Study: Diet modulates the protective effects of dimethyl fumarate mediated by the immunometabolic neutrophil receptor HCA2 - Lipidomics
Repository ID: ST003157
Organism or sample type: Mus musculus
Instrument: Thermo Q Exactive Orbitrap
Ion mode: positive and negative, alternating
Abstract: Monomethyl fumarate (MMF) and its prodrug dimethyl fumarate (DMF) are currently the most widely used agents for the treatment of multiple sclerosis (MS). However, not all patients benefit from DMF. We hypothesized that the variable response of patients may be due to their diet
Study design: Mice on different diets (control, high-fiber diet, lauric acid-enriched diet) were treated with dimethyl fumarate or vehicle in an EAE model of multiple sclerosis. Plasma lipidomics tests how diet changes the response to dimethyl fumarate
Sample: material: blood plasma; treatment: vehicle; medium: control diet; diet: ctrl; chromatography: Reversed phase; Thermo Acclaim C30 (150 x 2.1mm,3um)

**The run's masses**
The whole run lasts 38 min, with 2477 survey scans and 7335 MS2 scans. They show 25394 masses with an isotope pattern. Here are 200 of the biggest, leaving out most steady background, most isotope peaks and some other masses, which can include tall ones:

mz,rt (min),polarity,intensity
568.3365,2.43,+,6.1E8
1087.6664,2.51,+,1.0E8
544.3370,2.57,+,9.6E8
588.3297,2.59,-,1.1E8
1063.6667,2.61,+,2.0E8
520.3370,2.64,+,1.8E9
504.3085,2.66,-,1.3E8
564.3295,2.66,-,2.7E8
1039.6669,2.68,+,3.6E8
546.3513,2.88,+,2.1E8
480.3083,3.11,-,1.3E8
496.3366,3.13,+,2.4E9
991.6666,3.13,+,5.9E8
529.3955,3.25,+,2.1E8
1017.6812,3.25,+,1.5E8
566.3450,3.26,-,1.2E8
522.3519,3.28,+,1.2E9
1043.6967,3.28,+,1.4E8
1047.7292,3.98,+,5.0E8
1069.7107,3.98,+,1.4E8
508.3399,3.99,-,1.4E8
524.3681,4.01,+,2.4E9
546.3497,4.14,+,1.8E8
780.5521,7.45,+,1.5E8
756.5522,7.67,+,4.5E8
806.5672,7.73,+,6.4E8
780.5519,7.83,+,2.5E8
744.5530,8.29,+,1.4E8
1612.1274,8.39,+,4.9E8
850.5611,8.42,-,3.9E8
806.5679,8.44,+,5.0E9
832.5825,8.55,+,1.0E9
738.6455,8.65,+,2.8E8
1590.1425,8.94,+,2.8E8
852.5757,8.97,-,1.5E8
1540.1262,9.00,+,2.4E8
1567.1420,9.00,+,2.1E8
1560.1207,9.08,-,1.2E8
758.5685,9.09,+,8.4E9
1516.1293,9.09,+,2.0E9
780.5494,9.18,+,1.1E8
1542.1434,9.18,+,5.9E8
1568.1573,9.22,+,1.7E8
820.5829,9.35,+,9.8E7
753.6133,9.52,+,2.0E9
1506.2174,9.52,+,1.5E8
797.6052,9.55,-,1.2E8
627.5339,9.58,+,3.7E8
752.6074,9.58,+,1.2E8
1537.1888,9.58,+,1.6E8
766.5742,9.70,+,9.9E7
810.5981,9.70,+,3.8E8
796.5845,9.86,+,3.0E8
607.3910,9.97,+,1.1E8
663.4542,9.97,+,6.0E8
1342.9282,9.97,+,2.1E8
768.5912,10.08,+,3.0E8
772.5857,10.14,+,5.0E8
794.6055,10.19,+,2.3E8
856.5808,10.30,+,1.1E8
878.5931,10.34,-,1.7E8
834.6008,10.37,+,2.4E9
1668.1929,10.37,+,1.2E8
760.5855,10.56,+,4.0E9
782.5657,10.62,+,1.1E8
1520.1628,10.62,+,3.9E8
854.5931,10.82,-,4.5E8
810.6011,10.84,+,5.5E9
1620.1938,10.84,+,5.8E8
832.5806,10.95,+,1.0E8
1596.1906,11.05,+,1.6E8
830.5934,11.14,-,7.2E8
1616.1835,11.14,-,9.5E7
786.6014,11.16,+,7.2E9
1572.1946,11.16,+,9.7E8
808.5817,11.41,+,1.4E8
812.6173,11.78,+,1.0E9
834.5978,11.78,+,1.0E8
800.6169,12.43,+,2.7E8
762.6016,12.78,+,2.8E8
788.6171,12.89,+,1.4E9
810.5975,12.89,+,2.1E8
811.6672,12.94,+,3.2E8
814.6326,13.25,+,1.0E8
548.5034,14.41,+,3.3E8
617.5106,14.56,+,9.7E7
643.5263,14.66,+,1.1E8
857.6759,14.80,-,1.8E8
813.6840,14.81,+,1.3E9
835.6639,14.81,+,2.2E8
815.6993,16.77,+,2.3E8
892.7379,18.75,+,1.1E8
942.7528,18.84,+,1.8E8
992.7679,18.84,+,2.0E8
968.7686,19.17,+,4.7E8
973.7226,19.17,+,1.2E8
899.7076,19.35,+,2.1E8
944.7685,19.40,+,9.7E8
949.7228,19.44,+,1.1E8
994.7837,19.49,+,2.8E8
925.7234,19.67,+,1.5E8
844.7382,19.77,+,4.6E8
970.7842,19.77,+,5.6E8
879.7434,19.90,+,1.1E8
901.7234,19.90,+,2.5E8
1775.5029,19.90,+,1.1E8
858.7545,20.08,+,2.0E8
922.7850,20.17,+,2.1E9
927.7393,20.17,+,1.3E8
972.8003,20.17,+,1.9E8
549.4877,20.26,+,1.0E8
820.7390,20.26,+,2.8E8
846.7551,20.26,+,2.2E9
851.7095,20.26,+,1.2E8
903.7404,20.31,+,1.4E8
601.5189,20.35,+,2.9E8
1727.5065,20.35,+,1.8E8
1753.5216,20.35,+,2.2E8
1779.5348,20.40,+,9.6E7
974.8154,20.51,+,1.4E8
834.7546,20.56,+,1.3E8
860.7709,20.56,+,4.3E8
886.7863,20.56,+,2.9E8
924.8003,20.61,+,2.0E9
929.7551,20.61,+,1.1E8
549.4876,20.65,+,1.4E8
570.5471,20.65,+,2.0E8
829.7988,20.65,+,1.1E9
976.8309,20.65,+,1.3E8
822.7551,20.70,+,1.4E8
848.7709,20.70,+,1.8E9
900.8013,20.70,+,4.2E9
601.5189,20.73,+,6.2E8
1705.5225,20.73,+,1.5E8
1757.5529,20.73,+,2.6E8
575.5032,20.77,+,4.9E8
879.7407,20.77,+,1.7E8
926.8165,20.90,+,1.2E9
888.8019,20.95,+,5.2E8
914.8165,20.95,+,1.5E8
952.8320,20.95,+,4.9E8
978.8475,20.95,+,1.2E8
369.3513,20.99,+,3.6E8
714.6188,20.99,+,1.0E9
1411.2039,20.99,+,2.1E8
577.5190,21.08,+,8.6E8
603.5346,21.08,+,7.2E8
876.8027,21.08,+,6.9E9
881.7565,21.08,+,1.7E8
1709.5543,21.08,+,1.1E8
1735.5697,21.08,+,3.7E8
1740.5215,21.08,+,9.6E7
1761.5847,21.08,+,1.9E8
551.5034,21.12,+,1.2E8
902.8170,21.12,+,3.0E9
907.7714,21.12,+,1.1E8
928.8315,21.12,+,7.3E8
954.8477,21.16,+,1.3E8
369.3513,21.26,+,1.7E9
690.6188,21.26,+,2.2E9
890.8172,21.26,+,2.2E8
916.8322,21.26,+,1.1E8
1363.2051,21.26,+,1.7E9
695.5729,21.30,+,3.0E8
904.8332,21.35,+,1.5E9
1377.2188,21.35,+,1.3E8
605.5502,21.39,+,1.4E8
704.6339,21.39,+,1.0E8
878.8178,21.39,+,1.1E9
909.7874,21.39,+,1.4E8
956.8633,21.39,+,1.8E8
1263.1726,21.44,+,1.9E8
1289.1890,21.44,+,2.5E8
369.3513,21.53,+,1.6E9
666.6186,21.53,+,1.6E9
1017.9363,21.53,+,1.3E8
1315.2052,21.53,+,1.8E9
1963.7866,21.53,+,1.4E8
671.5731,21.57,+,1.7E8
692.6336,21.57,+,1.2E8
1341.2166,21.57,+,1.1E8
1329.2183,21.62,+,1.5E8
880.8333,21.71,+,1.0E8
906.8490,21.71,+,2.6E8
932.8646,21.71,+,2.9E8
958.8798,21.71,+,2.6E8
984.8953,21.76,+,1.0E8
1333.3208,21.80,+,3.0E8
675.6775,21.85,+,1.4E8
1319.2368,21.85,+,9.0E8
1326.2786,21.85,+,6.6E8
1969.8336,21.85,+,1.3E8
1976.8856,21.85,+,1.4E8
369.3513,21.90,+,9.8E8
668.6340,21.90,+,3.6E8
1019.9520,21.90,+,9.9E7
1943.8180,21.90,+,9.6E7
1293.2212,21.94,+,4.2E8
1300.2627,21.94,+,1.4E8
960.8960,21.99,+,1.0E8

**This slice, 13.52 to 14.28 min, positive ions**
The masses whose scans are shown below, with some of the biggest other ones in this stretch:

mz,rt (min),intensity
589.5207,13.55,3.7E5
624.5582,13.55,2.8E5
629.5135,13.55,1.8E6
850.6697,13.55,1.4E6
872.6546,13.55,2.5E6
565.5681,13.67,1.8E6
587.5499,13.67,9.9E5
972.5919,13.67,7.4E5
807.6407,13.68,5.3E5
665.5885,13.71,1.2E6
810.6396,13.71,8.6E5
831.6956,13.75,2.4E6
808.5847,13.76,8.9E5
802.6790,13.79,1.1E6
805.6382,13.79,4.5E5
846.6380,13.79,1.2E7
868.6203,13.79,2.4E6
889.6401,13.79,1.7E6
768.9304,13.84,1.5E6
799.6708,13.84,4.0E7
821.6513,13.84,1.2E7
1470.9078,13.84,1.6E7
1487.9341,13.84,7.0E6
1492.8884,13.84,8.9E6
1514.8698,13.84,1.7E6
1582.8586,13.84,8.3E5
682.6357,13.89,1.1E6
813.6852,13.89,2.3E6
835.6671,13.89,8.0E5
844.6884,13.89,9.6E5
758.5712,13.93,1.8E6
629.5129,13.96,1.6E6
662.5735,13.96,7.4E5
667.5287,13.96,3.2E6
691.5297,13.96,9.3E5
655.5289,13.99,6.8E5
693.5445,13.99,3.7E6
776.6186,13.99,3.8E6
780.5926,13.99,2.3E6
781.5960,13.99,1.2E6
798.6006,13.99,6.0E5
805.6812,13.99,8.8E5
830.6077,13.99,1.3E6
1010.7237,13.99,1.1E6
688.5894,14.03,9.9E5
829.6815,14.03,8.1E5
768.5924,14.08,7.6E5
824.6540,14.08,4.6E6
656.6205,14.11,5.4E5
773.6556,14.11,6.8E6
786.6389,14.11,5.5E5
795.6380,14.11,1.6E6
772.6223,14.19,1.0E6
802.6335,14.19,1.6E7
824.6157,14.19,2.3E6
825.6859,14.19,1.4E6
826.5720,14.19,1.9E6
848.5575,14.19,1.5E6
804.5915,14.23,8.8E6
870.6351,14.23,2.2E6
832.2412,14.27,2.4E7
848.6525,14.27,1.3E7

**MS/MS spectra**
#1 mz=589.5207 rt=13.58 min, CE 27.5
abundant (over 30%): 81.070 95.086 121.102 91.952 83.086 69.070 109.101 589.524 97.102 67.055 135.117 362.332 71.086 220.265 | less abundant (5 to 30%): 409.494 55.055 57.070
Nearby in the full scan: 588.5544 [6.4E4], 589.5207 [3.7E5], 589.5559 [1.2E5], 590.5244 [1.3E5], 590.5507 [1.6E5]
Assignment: Ion C38H69O4+, likely [M+H-H2O]+ of C38H70O5; structure open. Estimated probability 0.90.
Assigned peaks:
589.524 = C38H69O4+ precursor
135.117 = C10H15+
121.102 = C9H13+
109.101 = C8H13+
97.102 = C7H13+
95.086 = C7H11+
83.086 = C6H11+
81.070 = C6H9+
71.086 = C5H11+
69.070 = C5H9+
67.055 = C5H7+
57.070 = C4H9+
55.055 = C4H7+

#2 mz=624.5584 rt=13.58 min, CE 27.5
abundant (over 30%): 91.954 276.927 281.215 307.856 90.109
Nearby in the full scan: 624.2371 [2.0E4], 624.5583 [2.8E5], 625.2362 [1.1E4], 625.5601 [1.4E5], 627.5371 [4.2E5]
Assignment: Likely inorganic or metal-containing ion. Estimated probability 0.65.

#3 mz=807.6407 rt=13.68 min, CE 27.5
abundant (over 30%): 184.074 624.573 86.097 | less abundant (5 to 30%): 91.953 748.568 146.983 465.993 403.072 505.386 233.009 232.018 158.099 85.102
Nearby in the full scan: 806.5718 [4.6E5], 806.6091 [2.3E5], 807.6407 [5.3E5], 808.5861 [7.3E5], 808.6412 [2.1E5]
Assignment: Ion formula C45H89N2NaO6P+; adduct and structure open. Estimated probability 0.97.
Assigned peaks:
748.568 = C42H80NNaO6P+ loss of C3H9N
146.983 = C2H5NaO4P+
86.097 = C5H12N+
85.102 = C6H13+

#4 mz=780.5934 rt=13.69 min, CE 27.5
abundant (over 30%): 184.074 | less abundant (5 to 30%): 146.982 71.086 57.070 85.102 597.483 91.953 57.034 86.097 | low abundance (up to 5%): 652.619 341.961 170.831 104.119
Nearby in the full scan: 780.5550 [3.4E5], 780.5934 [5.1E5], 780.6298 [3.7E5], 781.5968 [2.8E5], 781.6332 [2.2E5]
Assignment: Ion C45H83NO7P+, likely [M+H]+ of C45H82NO7P; structure open. This scan alone may not settle the call. Estimated probability 0.75. The spectrum may be mixed.
Assigned peaks:
597.483 = C32H70O7P+
184.074 = C5H15NO4P+
86.097 = C5H12N+
85.102 = C6H13+
71.086 = C5H11+
57.070 = C4H9+
57.034 = C3H5O+

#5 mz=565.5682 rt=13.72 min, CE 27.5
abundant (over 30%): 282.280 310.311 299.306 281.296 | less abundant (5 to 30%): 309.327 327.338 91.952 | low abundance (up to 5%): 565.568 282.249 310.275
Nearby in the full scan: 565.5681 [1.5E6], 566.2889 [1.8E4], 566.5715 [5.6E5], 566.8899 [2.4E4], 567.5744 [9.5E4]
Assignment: [M+H]+ of C36H72N2O2; probably N-[2-(hexadecanoylamino)ethyl]octadecanamide, CCCCCCCCCCCCCCCCCC(=O)NCCNC(=O)CCCCCCCCCCCCCCC or a near isomer. Estimated probability 0.73.
Assigned peaks:
565.568 = C36H73N2O2+ precursor
327.338 = C20H43N2O+
310.311 = C20H40NO+
309.327 = C20H41N2+
299.306 = C18H39N2O+
282.280 = C18H36NO+
281.296 = C18H37N2+

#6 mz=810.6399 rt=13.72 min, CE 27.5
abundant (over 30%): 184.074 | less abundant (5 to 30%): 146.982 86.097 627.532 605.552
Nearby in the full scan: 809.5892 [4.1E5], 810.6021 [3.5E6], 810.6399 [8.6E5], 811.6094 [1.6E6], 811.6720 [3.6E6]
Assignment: Ion formula C47H89NO7P+; adduct and structure open. Estimated probability 0.98. Class: Glycerophospholipids.
Assigned peaks:
627.532 = C41H71O4+
605.552 = C39H73O4+
184.074 = C5H15NO4P+
86.097 = C5H12N+

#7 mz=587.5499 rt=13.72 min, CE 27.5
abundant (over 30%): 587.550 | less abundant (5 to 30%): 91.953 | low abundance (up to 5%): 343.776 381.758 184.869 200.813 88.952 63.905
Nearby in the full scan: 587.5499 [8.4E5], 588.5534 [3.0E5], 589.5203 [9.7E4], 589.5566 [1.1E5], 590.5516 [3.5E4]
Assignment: Comes out with scan 5, and the two masses fit one molecule, C36H72N2O2, as [M+H]+ there and [M+Na]+ here. That would make the ion C36H72N2NaO2+.

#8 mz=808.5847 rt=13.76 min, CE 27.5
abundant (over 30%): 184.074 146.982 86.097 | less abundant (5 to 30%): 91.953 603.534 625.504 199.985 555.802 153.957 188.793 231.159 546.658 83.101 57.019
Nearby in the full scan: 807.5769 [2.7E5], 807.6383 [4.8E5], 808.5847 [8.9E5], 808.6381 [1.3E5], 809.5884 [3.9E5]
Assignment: Tentative composition C44H84NNaO8P+. Another ion of the same compound would help confirm this. Estimated probability 0.70.
Assigned peaks:
231.159 = C12H23O4+
146.982 = C2H5NaO4P+
86.097 = C5H12N+

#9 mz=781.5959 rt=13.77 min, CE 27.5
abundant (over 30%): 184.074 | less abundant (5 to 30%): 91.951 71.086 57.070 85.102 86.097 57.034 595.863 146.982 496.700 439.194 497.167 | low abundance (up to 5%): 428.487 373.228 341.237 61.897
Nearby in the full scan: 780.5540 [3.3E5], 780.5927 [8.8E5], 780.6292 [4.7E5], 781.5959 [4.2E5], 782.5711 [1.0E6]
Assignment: Probably PE O-40:5, C45H82NO7P, as [M+H]+. The selected precursor is its M+1 isotope peak. Estimated probability 0.73. The spectrum may be mixed.

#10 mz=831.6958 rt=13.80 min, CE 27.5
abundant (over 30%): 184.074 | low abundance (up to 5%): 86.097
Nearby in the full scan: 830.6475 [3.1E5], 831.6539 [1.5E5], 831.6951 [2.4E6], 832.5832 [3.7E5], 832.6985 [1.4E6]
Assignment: Tentative composition C47H96N2O7P+. This scan alone may not settle the call. Estimated probability 0.79.
Assigned peaks:
184.074 = C5H15NO4P+

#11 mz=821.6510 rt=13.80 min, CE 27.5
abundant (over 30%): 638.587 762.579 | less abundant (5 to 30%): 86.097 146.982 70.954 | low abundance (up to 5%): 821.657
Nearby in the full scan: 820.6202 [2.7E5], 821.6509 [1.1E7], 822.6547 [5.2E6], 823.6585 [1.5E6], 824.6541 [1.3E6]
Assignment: Ion C46H91N2NaO6P+, likely [M+Na]+ of C46H91N2O6P; structure open. Estimated probability 0.97.
Assigned peaks:
821.657 = C46H91N2NaO6P+ precursor
762.579 = C43H82NNaO6P+ loss of C3H9N
146.982 = C2H5NaO4P+
86.097 = C5H12N+

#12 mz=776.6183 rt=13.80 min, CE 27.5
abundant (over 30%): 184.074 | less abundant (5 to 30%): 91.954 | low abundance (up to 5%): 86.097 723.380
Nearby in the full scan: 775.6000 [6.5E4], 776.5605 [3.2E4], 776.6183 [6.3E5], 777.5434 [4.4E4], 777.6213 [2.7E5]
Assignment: Level 3: PC 35:0 | C43H86NO8P | [M+H]+.
Assigned peaks:
184.074 = C5H15NO4P+
86.097 = C5H12N+

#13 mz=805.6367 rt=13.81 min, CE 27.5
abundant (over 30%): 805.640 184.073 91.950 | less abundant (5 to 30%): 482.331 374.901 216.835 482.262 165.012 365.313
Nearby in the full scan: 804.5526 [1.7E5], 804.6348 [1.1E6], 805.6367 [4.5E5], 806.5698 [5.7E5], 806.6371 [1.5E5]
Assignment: Ion formula C44H90N2O8P+; adduct and structure open. Another ion of the same compound would help confirm this.

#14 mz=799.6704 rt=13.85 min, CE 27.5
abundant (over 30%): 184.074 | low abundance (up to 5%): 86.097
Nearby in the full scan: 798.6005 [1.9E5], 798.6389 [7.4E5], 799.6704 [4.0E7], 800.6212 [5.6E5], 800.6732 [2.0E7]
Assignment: Elutes with scan 11, and the two masses fit one molecule, C46H91N2O6P, as [M+Na]+ there and [M+H]+ here. sphingomyelin; SM 41:2;O2; C46H91N2O6P; [M+H]+. Only the total of carbons and double bonds is known.
Assigned peaks:
184.074 = C5H15NO4P+
86.097 = C5H12N+

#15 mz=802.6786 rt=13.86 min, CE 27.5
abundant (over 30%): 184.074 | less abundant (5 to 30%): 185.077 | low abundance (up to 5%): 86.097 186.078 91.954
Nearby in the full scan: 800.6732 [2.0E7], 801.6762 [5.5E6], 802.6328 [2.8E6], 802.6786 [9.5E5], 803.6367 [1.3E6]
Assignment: Tentatively the lipid SM 40:2;O2 (C45H89N2O6P, [M+NH4]+). Another ion of the same compound would help confirm this. Estimated probability 0.52. The spectrum may be mixed.
Assigned peaks:
184.074 = C5H15NO4P+

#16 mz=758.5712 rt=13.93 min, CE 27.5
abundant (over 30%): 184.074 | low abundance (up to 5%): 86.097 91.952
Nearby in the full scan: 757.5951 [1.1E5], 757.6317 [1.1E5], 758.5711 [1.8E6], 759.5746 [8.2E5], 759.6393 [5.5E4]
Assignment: Ion C42H81NO8P+, likely [M+H]+ of C42H80NO8P; structure open. Estimated probability 0.74. Class: Glycerophospholipids.
Assigned peaks:
184.074 = C5H15NO4P+
86.097 = C5H12N+

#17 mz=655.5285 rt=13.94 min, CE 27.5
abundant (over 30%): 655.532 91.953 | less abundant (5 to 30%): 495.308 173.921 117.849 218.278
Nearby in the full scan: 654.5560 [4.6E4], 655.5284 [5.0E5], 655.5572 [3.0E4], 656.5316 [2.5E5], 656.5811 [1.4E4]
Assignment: Likely inorganic or metal-containing ion. Estimated probability 0.65.

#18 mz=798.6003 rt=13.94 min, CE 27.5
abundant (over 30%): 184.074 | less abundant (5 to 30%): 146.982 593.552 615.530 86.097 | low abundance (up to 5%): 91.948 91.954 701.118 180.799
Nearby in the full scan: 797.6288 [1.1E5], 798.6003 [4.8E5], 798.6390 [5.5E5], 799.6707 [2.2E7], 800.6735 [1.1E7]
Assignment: Appears at about the same time as scan 12, and the two masses fit one molecule, C43H86NO8P, as [M+H]+ there and [M+Na]+ here. Without that clue: Ion C45H85NO8P+, likely [M+H]+ of C45H84NO8P; structure open. Estimated probability 0.96.
Assigned peaks:
593.552 = C38H73O4+
184.074 = C5H15NO4P+
86.097 = C5H12N+

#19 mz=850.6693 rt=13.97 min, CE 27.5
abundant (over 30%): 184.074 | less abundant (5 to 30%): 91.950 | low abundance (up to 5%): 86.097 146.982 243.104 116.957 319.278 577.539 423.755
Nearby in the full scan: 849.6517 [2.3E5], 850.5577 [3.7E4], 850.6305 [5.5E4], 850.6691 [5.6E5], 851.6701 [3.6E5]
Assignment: Probably PC O-42:5, C50H92NO7P, as [M+H]+. Estimated probability 0.85.
Assigned peaks:
184.074 = C5H15NO4P+
86.097 = C5H12N+

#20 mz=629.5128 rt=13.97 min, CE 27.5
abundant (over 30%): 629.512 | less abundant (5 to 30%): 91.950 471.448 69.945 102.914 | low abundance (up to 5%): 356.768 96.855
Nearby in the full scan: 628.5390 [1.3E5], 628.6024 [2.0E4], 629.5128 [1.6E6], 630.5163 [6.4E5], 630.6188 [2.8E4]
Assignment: Likely inorganic or metal-containing ion. Estimated probability 0.65.

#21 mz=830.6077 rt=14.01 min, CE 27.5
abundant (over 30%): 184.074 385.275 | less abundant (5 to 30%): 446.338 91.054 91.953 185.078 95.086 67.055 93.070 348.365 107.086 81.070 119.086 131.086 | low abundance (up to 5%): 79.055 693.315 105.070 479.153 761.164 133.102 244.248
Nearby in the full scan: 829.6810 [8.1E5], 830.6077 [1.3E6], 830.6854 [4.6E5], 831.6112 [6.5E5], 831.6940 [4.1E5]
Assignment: Ion formula C49H85NO7P+; adduct and structure open. Estimated probability 0.99.
Assigned peaks:
446.338 = C24H49NO4P+
348.365 = C24H46N+
184.074 = C5H15NO4P+
131.086 = C10H11+
119.086 = C9H11+
107.086 = C8H11+
105.070 = C8H9+
95.086 = C7H11+
93.070 = C7H9+
91.054 = C7H7+
81.070 = C6H9+
79.055 = C6H7+
67.055 = C5H7+

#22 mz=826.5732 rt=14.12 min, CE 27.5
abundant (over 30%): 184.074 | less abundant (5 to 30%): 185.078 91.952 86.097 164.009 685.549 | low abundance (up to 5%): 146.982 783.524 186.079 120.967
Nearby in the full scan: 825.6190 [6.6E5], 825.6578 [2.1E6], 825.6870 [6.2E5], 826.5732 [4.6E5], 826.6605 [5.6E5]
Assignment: Ion formula C47H82NNaO7P+; adduct and structure open. Another ion of the same compound would help confirm this. Estimated probability 0.95.
Assigned peaks:
164.009 = C2H8NNaO4P+
146.982 = C2H5NaO4P+
86.097 = C5H12N+

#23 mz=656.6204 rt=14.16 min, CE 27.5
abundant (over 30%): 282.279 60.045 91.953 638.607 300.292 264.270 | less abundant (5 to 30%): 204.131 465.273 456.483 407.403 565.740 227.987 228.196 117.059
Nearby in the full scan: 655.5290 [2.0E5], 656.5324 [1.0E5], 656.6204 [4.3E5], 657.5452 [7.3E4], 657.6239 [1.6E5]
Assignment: Ion C40H82NO5+, likely [M+H]+ of C40H81NO5; structure open. Estimated probability 0.92.
Assigned peaks:
638.607 = C40H80NO4+ loss of H2O
300.292 = C18H38NO2+
282.279 = C18H36NO+
264.270 = C18H34N+
228.196 = C13H26NO2+
117.059 = C8H7N+•
60.045 = C2H6NO+

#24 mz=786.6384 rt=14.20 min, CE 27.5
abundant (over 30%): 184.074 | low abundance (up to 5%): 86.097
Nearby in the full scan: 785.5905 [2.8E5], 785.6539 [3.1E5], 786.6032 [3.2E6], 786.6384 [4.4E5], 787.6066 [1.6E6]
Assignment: Ion C45H89NO7P+, likely [M+H]+ of C45H88NO7P; structure open. Estimated probability 0.91. Class: Glycerophospholipids.
Assigned peaks:
184.074 = C5H15NO4P+

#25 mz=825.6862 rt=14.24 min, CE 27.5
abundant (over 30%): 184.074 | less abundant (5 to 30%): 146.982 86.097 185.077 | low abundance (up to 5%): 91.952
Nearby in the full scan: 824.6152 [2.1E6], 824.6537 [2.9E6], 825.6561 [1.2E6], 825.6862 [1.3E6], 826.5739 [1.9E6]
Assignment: Tentatively the lipid SM 43:3;O2 (C48H93N2O6P, [M+H]+). Estimated probability 0.66. The spectrum may be mixed.
Assigned peaks:
184.074 = C5H15NO4P+
86.097 = C5H12N+

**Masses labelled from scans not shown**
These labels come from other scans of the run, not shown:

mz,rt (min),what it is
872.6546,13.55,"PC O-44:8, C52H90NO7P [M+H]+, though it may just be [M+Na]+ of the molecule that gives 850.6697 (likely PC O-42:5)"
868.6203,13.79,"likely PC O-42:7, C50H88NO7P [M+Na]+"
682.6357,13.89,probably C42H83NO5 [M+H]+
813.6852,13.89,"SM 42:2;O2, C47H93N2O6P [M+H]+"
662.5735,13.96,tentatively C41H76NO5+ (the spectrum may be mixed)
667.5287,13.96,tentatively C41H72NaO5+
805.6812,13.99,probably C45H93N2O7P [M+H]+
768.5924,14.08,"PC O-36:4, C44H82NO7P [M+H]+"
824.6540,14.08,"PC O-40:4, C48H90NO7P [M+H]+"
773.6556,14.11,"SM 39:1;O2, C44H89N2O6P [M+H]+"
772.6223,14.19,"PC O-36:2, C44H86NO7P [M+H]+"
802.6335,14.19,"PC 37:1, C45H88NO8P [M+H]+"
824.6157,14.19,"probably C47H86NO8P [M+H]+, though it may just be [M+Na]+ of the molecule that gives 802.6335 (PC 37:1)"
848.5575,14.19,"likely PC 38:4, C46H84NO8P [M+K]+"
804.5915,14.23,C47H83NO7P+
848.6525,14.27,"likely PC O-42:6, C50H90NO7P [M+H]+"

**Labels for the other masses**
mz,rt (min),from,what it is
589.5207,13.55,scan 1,probably C38H70O5 [M+H-H2O]+
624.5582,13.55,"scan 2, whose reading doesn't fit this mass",unknown
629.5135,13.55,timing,probably [M+Na]+ of the molecule that gives 589.5207 (C38H70O5)
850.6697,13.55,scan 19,"likely PC O-42:5, C50H92NO7P [M+H]+"
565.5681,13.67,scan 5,"likely N-[2-(hexadecanoylamino)ethyl]octadecanamide or an isomer, C36H72N2O2 [M+H]+, usually a lab contaminant"
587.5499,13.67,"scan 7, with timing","probably [M+Na]+ of the molecule that gives 565.5681 (likely N-[2-(hexadecanoylamino)ethyl]octadecanamide or an isomer), usually a lab contaminant"
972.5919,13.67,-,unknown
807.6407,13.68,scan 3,C45H89N2NaO6P+
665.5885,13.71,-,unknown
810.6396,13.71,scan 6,C47H89NO7P+
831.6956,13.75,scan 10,tentatively C47H96N2O7P+
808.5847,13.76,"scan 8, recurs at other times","tentatively C44H84NNaO8P+ (perhaps background, or a peak's tail)"
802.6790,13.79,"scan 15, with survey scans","probably an isotope peak of 799.6708, and not the ion that its scan alone suggests"
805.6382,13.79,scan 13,probably C44H90N2O8P+
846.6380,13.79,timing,probably [M+H]+ of the molecule that gives 868.6203 (likely PC O-42:7)
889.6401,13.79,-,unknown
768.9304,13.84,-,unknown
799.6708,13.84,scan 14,"SM 41:2;O2, C46H91N2O6P [M+H]+"
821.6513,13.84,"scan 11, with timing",probably [M+Na]+ of the molecule that gives 799.6708 (SM 41:2;O2)
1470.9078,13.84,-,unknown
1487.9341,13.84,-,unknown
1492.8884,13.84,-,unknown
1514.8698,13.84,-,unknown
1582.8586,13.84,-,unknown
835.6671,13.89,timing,probably [M+Na]+ of the molecule that gives 813.6852 (SM 42:2;O2)
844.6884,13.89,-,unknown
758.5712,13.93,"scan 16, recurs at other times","probably C42H80NO8P [M+H]+ (perhaps background, or a peak's tail)"
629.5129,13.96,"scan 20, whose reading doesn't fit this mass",unknown
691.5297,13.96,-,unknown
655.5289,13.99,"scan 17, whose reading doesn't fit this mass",unknown
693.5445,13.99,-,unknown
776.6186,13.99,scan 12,"PC 35:0, C43H86NO8P [M+H]+"
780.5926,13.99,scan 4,probably C45H82NO7P [M+H]+ (the spectrum may be mixed)
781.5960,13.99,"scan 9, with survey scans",probably an isotope peak of 780.5926
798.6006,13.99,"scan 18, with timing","probably C45H84NO8P [M+H]+, though it may just be [M+Na]+ of the molecule that gives 776.6186 (PC 35:0)"
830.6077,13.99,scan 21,C49H85NO7P+
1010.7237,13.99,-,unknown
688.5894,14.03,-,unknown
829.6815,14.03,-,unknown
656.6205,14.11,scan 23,probably C40H81NO5 [M+H]+
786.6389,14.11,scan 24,probably C45H88NO7P [M+H]+
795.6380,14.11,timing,probably [M+Na]+ of the molecule that gives 773.6556 (SM 39:1;O2)
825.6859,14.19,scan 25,"tentatively SM 43:3;O2, C48H93N2O6P [M+H]+ (the spectrum may be mixed)"
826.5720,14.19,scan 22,probably C47H82NNaO7P+
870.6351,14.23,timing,probably [M+Na]+ of the molecule that gives 848.6525 (likely PC O-42:6)
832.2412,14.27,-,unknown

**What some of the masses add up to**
- At 13.55 min, 2 masses probably come from one molecule, C38H70O5: 589.5207 [M+H-H2O]+ and 629.5135 [M+Na]+.
- At 13.67 min, 2 masses probably come from one molecule, likely N-[2-(hexadecanoylamino)ethyl]octadecanamide or an isomer (C36H72N2O2), usually a lab contaminant: 565.5681 [M+H]+ and 587.5499 [M+Na]+.
- At 13.79 min, 2 masses probably come from one molecule, likely PC O-42:7 (C50H88NO7P): 868.6203 [M+Na]+ and 846.6380 [M+H]+.
- At 13.84 min, 2 masses probably come from one molecule, SM 41:2;O2 (C46H91N2O6P): 799.6708 [M+H]+ and 821.6513 [M+Na]+.
- At 13.89 min, 2 masses probably come from one molecule, SM 42:2;O2 (C47H93N2O6P): 813.6852 [M+H]+ and 835.6671 [M+Na]+.
- At 14.11 min, 2 masses probably come from one molecule, SM 39:1;O2 (C44H89N2O6P): 773.6556 [M+H]+ and 795.6380 [M+Na]+.
- At 14.27 min, 2 masses probably come from one molecule, likely PC O-42:6 (C50H90NO7P): 848.6525 [M+H]+ and 870.6351 [M+Na]+.